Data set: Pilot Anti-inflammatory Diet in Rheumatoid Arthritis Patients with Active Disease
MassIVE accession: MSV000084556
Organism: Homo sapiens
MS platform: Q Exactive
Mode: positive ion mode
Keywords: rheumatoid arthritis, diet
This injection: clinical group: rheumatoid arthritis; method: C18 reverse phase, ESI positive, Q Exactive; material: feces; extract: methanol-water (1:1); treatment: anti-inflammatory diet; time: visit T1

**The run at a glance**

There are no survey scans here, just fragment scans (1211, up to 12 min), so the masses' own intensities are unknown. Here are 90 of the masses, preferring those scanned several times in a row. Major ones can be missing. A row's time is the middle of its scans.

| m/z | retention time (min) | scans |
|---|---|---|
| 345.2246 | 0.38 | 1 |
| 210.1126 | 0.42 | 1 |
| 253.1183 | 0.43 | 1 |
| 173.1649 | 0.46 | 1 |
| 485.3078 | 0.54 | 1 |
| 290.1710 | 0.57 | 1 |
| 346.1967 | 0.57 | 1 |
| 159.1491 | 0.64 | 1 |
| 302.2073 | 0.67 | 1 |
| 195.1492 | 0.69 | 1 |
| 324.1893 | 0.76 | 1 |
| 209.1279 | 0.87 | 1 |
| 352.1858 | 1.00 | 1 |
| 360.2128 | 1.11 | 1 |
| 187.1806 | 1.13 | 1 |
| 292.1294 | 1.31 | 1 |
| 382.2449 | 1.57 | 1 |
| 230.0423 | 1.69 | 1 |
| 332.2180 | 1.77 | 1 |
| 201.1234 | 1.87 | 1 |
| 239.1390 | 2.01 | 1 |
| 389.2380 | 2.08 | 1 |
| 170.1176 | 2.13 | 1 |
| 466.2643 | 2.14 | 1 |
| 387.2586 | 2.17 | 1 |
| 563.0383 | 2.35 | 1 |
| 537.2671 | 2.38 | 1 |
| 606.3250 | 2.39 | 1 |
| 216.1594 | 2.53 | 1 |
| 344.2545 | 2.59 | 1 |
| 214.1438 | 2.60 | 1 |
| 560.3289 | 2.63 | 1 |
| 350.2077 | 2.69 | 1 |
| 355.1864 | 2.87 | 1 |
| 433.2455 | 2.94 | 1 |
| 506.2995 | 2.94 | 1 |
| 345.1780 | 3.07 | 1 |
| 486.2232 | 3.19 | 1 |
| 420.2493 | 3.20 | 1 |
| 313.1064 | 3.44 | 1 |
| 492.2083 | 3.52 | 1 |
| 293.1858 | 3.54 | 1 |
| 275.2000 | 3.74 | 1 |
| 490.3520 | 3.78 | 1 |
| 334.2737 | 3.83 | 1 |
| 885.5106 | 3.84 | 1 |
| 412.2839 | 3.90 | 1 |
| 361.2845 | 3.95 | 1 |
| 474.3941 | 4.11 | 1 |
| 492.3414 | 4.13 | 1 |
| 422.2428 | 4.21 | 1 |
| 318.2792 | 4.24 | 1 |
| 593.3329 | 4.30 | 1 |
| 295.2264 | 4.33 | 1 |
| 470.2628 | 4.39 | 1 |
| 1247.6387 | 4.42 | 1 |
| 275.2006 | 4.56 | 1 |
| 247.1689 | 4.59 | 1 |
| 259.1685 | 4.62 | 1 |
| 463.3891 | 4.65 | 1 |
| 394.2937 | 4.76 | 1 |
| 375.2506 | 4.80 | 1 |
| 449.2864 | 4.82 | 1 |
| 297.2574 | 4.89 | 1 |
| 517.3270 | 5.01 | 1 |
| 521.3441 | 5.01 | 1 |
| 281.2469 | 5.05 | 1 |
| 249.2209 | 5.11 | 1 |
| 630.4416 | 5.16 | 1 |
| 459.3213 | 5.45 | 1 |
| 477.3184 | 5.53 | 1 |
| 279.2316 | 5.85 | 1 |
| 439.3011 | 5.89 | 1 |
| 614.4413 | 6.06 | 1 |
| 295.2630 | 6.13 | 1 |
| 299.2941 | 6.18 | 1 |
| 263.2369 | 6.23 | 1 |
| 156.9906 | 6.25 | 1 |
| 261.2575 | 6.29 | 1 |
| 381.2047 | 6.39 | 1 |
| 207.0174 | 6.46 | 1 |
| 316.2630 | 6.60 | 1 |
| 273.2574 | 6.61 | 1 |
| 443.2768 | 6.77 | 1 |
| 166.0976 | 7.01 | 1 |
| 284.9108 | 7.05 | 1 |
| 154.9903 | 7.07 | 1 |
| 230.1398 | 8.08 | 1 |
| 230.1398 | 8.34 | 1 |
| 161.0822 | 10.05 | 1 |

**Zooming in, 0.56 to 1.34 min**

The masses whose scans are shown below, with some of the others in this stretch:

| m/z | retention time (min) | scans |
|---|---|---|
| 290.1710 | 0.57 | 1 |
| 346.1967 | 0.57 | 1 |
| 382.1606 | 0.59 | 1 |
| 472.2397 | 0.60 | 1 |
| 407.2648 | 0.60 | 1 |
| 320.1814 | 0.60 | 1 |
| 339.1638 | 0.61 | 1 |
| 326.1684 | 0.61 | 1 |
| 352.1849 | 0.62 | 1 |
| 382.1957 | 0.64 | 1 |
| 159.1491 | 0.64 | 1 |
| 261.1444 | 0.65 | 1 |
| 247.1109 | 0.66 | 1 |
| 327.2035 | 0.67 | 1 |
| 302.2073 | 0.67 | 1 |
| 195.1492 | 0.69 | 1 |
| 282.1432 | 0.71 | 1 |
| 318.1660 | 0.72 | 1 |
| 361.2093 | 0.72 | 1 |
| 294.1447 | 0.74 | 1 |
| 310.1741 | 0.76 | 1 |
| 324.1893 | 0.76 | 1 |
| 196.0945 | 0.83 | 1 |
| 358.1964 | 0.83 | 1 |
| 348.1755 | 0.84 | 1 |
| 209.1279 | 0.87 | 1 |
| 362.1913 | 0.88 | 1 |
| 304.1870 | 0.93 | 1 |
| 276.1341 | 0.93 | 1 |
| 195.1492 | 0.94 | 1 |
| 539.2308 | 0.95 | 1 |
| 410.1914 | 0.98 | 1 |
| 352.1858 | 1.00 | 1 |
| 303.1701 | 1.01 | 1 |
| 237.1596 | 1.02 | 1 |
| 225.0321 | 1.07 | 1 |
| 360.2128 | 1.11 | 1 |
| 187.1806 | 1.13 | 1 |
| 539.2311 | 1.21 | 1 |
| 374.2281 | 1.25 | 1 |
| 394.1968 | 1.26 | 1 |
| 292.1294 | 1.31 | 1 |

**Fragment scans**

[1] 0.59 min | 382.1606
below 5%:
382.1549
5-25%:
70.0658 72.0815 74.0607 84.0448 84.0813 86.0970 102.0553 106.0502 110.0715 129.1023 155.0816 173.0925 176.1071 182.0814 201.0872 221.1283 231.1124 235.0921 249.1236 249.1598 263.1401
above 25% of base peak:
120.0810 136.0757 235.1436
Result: Fragment formulas: 235.1436 C13H19N2O2+, 136.0757 C8H10NO+, 120.0810 C8H10N+, 86.0970 C5H12N+. [M+H]+ of C17H23N3O7; a weak lead is Ala-Glu-Tyr, CC(N)C(=O)NC(CCC(=O)O)C(=O)NC(Cc1ccc(O)cc1)C(=O)O or something close to it.
Candidates for C17H23N3O7 [M+H]+, with the chance of each: 11% Ala-Glu-Tyr, CC(N)C(=O)NC(CCC(=O)O)C(=O)NC(Cc1ccc(O)cc1)C(=O)O; 89% none of these

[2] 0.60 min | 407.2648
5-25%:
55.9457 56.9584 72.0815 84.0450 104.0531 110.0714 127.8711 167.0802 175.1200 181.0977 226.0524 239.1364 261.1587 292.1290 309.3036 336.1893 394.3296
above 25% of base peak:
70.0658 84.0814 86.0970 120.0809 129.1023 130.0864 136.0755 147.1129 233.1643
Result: Fragments: 147.1129 C6H15N2O2+, 120.0809 C8H10N+, 86.0970 C5H12N+. Ion C21H35N4O4+, likely [M+H]+ of C21H34N4O4; structure open.
Candidates for C21H34N4O4 [M+H]+, with the chance of each: 19% phenylalanylleucyllysine, CC(C)CC(NC(=O)C(N)Cc1ccccc1)C(=O)NC(CCCCN)C(=O)O; 13% FIK, CCC(C)C(NC(=O)C(N)Cc1ccccc1)C(=O)NC(CCCCN)C(=O)O; 3% leucylphenylalanyllysine, CC(C)CC(N)C(=O)NC(Cc1ccccc1)C(=O)NC(CCCCN)C(=O)O; 65% none of these

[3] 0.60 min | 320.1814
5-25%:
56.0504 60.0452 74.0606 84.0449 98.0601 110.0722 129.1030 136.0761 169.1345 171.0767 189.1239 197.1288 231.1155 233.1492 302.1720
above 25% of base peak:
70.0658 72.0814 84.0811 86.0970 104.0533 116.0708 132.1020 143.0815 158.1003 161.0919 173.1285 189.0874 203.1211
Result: Assigned ions: 189.0874 C7H13N2O4+, 161.0919 C6H13N2O3+, 143.0815 C6H11N2O2+, 116.0708 C5H10NO2+, 86.0970 C5H12N+, 72.0814 C4H10N+. Ion C13H26N3O6+, likely [M+H]+ of C13H25N3O6; structure open.
Candidates for C13H25N3O6 [M+H]+, with the chance of each: 11% Ser-Thr-Ile, CCC(C)C(NC(=O)C(NC(=O)C(N)CO)C(C)O)C(=O)O; 9% Ser-Thr-Leu, CC(C)CC(NC(=O)C(NC(=O)C(N)CO)C(C)O)C(=O)O; 80% none of these

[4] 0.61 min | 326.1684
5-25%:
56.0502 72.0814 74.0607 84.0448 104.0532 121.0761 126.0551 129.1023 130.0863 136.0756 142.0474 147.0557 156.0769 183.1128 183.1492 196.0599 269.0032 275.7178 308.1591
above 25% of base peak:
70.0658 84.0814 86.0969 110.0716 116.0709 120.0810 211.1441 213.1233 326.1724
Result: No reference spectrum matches. Formula candidates: C13H25N3NaO5+, score 0.13. Losses from the precursor: H2O to 308.1591. By mass alone: 116.0709 C5H10NO2+, 110.0716 C5H8N3+, 86.0969 C5H12N+, 84.0814 C5H10N+, 70.0658 C4H8N+.

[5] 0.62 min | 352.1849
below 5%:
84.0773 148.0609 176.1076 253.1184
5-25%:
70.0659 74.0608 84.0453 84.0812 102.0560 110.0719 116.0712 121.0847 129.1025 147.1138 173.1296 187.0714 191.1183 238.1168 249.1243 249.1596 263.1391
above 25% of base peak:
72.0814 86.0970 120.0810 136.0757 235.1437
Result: Fragment formulas: 136.0757 C8H10NO+, 120.0810 C8H10N+. [M+H]+ of C17H25N3O5; a weak lead is Tyr-Val-Ala, CC(NC(=O)C(NC(=O)C(N)Cc1ccc(O)cc1)C(C)C)C(=O)O or something close to it.
Candidates for C17H25N3O5 [M+H]+, with the chance of each: 13% Tyr-Val-Ala, CC(NC(=O)C(NC(=O)C(N)Cc1ccc(O)cc1)C(C)C)C(=O)O; 12% Tyr-Ala-Val, CC(NC(=O)C(N)Cc1ccc(O)cc1)C(=O)NC(C(=O)O)C(C)C; 3% Val-Tyr-Ala, CC(NC(=O)C(Cc1ccc(O)cc1)NC(=O)C(N)C(C)C)C(=O)O; 72% none of these

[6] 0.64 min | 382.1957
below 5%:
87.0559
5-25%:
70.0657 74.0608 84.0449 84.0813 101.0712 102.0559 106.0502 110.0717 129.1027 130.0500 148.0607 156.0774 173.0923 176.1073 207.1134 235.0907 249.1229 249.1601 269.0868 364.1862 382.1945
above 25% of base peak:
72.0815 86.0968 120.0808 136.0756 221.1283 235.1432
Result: Assigned ions: 221.1283 C12H17N2O2+, 136.0756 C8H10NO+, 120.0808 C8H10N+. [M+H]+ of C18H27N3O6; a weak lead is Tyr-Leu-Ser, CC(C)CC(NC(=O)C(N)Cc1ccc(O)cc1)C(=O)NC(CO)C(=O)O or something close to it.

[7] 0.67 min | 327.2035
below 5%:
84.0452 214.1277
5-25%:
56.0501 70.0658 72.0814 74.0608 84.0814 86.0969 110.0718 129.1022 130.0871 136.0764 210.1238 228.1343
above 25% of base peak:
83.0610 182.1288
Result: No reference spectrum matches. Formula: undetermined. By mass alone: 129.1022 C6H13N2O+, 84.0814 C5H10N+, 83.0610 C4H7N2+, 72.0814 C4H10N+, 70.0658 C4H8N+.

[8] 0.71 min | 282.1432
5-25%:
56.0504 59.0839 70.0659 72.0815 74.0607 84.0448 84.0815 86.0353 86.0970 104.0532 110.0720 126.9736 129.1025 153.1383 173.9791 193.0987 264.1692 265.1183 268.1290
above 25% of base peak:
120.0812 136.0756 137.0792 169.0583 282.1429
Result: Best ion formula, uncertain: C11H21N3NaO4+. Another ion of the same compound would help confirm this.

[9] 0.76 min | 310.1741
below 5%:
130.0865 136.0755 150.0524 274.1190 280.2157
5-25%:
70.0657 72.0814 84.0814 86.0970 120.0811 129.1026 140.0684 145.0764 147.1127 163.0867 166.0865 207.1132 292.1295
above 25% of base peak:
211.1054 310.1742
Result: Ion C13H25N3NaO4+, likely [M+Na]+ of C13H25N3O4; structure open. This scan alone may not settle the call.
Candidates for C13H25N3O4 [M+Na]+, with the chance of each: 11% Gly-Ile-Val, CCC(C)C(NC(=O)CN)C(=O)NC(C(=O)O)C(C)C; 4% Gly-Leu-Val, CC(C)CC(NC(=O)CN)C(=O)NC(C(=O)O)C(C)C; 3% Ile-Gly-Val, CCC(C)C(N)C(=O)NCC(=O)NC(C(=O)O)C(C)C; 82% none of these

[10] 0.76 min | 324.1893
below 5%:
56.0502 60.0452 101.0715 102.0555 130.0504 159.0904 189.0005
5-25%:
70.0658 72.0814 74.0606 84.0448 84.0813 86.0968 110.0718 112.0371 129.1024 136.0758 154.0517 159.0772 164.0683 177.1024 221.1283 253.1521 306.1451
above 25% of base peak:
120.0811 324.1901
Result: Best ion formula, uncertain: C14H27N3NaO4+.

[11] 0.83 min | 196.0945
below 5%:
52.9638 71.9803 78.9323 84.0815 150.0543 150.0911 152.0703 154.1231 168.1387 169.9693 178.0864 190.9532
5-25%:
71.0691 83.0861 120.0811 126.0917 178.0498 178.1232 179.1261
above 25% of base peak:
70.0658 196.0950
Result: Ion C8H15NNaO3+, likely [M+Na]+ of C8H15NO3; structure open. Another ion of the same compound would help confirm this.

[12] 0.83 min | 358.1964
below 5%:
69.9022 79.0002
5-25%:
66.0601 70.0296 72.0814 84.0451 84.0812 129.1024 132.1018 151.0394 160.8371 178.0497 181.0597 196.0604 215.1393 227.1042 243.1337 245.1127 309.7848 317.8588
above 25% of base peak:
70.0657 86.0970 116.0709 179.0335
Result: Assigned product ions: 179.0335 C9H7O4+, 116.0709 C5H10NO2+, 86.0970 C5H12N+, 70.0657 C4H8N+. [M+H]+ of C16H27N3O6; a weak lead is Ile-Glu-Pro, CCC(C)C(N)C(=O)NC(CCC(=O)O)C(=O)N1CCCC1C(=O)O or something close to it.
Candidates for C16H27N3O6 [M+H]+, with the chance of each: 26% Ile-Glu-Pro, CCC(C)C(N)C(=O)NC(CCC(=O)O)C(=O)N1CCCC1C(=O)O; 8% Leu-Glu-Pro, CC(C)CC(N)C(=O)NC(CCC(=O)O)C(=O)N1CCCC1C(=O)O; 66% none of these

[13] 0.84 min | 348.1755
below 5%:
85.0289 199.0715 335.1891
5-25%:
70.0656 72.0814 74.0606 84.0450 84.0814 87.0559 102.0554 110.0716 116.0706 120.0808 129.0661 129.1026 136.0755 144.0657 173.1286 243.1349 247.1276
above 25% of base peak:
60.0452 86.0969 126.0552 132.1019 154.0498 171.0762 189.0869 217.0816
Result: Fragments: 217.0816 C8H13N2O5+, 189.0869 C7H13N2O4+, 171.0762 C7H11N2O3+, 154.0498 C7H8NO3+, 132.1019 C6H14NO2+, 86.0969 C5H12N+. Ion C14H26N3O7+, likely [M+H]+ of C14H25N3O7; structure open.
Candidates for C14H25N3O7 [M+H]+, with the chance of each: 24% Ser-Glu-Leu, CC(C)CC(NC(=O)C(CCC(=O)O)NC(=O)C(N)CO)C(=O)O; 7% Ser-Glu-Ile, CCC(C)C(NC(=O)C(CCC(=O)O)NC(=O)C(N)CO)C(=O)O; 69% none of these

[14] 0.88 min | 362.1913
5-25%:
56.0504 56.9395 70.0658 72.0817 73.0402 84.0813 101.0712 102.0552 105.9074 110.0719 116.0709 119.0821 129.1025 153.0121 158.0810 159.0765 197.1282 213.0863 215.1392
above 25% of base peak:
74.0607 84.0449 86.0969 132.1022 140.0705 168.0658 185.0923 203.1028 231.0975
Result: Fragments: 231.0975 C9H15N2O5+, 203.1028 C8H15N2O4+, 86.0969 C5H12N+. Ion C15H28N3O7+, likely [M+H]+ of C15H27N3O7; structure open.
Candidates for C15H27N3O7 [M+H]+, with the chance of each: 25% Thr-Glu-Leu, CC(C)CC(NC(=O)C(CCC(=O)O)NC(=O)C(N)C(C)O)C(=O)O; 9% Thr-Glu-Ile, CCC(C)C(NC(=O)C(CCC(=O)O)NC(=O)C(N)C(C)O)C(=O)O; 66% none of these

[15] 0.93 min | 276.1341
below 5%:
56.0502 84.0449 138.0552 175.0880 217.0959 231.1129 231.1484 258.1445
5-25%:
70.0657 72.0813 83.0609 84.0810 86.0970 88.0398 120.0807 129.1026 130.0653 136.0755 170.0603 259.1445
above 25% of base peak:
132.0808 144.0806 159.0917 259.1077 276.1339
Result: Fragments: 259.1077 C14H15N2O3+, 170.0603 C11H8NO+, 159.0917 C10H11N2+, 144.0806 C10H10N+, 132.0808 C9H10N+, 83.0609 C4H7N2+. [M+H]+ of C14H17N3O3; a weak lead is tryptophylalanine, CC(NC(=O)C(N)Cc1c[nH]c2ccccc12)C(=O)O or something close to it. Likely class: Carboxylic acids and derivatives.

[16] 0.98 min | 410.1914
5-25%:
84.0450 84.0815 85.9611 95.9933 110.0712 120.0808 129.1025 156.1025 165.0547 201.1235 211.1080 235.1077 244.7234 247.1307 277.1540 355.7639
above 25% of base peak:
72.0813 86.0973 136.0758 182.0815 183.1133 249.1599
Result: Assigned ions: 249.1599 C14H21N2O2+, 183.1133 C9H15N2O2+, 182.0815 C9H12NO3+, 136.0758 C8H10NO+, 86.0973 C5H12N+, 72.0813 C4H10N+. Ion C19H28N3O7+, likely [M+H]+ of C19H27N3O7; structure open.
Candidates for C19H27N3O7 [M+H]+, with the chance of each: 5% Leu-Asp-Tyr, CC(C)CC(N)C(=O)NC(CC(=O)O)C(=O)NC(Cc1ccc(O)cc1)C(=O)O; 4% Asp-Leu-Tyr, CC(C)CC(NC(=O)C(N)CC(=O)O)C(=O)NC(Cc1ccc(O)cc1)C(=O)O; 3% Glu-Val-Tyr, CC(C)C(NC(=O)C(N)CCC(=O)O)C(=O)NC(Cc1ccc(O)cc1)C(=O)O; 88% none of these

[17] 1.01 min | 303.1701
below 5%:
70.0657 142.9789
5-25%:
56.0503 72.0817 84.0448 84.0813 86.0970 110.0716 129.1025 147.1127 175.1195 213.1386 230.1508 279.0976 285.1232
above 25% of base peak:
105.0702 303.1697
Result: Fragment formulas: 213.1386 C14H17N2+, 105.0702 C8H9+. Best ion formula, uncertain: C17H23N2O3+.

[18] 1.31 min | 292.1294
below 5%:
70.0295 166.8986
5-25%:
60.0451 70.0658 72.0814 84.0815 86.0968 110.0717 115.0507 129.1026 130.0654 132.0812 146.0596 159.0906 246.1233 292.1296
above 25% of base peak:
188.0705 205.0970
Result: Assigned product ions: 205.0970 C11H13N2O2+, 188.0705 C11H10NO2+, 130.0654 C9H8N+, 60.0451 C2H6NO+. Likely NC(CO)C(=O)NC(Cc1c[nH]c2ccccc12)C(=O)O or a close isomer (C14H17N3O4, [M+H]+).

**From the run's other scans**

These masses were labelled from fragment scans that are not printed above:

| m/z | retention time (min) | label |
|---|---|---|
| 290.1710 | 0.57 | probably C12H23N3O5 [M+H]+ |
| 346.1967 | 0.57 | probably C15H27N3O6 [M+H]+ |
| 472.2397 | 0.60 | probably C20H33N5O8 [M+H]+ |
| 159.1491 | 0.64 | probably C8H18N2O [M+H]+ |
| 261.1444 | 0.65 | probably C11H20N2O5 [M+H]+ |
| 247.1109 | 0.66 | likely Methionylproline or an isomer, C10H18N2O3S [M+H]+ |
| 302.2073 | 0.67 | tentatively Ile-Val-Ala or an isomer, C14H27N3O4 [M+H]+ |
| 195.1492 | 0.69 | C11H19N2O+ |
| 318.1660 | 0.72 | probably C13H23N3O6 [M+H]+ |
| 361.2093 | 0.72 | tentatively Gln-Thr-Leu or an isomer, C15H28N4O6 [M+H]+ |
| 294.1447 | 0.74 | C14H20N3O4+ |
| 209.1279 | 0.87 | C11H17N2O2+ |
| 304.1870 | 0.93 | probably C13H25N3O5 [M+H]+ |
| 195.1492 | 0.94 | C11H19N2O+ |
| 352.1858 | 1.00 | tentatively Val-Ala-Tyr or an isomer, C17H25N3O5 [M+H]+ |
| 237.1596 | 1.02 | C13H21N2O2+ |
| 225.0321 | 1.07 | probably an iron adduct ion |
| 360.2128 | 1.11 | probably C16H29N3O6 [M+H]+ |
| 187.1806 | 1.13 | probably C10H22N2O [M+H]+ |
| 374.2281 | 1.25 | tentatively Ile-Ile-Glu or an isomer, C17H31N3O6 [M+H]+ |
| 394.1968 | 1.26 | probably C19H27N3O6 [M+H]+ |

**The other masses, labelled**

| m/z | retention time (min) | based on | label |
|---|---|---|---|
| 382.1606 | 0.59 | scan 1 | tentatively Ala-Glu-Tyr or an isomer, C17H23N3O7 [M+H]+ |
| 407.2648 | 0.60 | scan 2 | probably C21H34N4O4 [M+H]+ |
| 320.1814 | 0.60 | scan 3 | probably C13H25N3O6 [M+H]+ |
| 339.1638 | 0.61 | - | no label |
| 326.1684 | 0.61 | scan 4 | no label |
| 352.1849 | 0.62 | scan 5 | tentatively Tyr-Val-Ala or an isomer, C17H25N3O5 [M+H]+ |
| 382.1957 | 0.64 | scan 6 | tentatively Tyr-Leu-Ser or an isomer, C18H27N3O6 [M+H]+ |
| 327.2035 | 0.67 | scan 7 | no label |
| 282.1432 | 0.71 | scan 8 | tentatively C11H21N3NaO4+ |
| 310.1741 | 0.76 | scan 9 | probably C13H25N3O4 [M+Na]+ |
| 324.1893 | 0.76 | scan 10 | tentatively C14H27N3NaO4+ |
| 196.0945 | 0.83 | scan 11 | probably C8H15NO3 [M+Na]+ |
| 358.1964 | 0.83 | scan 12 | tentatively Ile-Glu-Pro or an isomer, C16H27N3O6 [M+H]+ |
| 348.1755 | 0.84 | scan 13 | probably C14H25N3O7 [M+H]+ |
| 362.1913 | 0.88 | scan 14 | probably C15H27N3O7 [M+H]+ |
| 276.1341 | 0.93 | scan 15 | tentatively tryptophylalanine or an isomer, C14H17N3O3 [M+H]+ |
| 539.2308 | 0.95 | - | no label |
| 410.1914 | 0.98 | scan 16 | probably C19H27N3O7 [M+H]+ |
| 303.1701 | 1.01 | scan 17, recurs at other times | tentatively C17H23N2O3+ (perhaps background, or a peak's tail) |
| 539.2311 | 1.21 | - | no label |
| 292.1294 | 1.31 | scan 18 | likely NC(CO)C(=O)NC(Cc1c[nH]c2ccccc12)C(=O)O or an isomer, C14H17N3O4 [M+H]+ |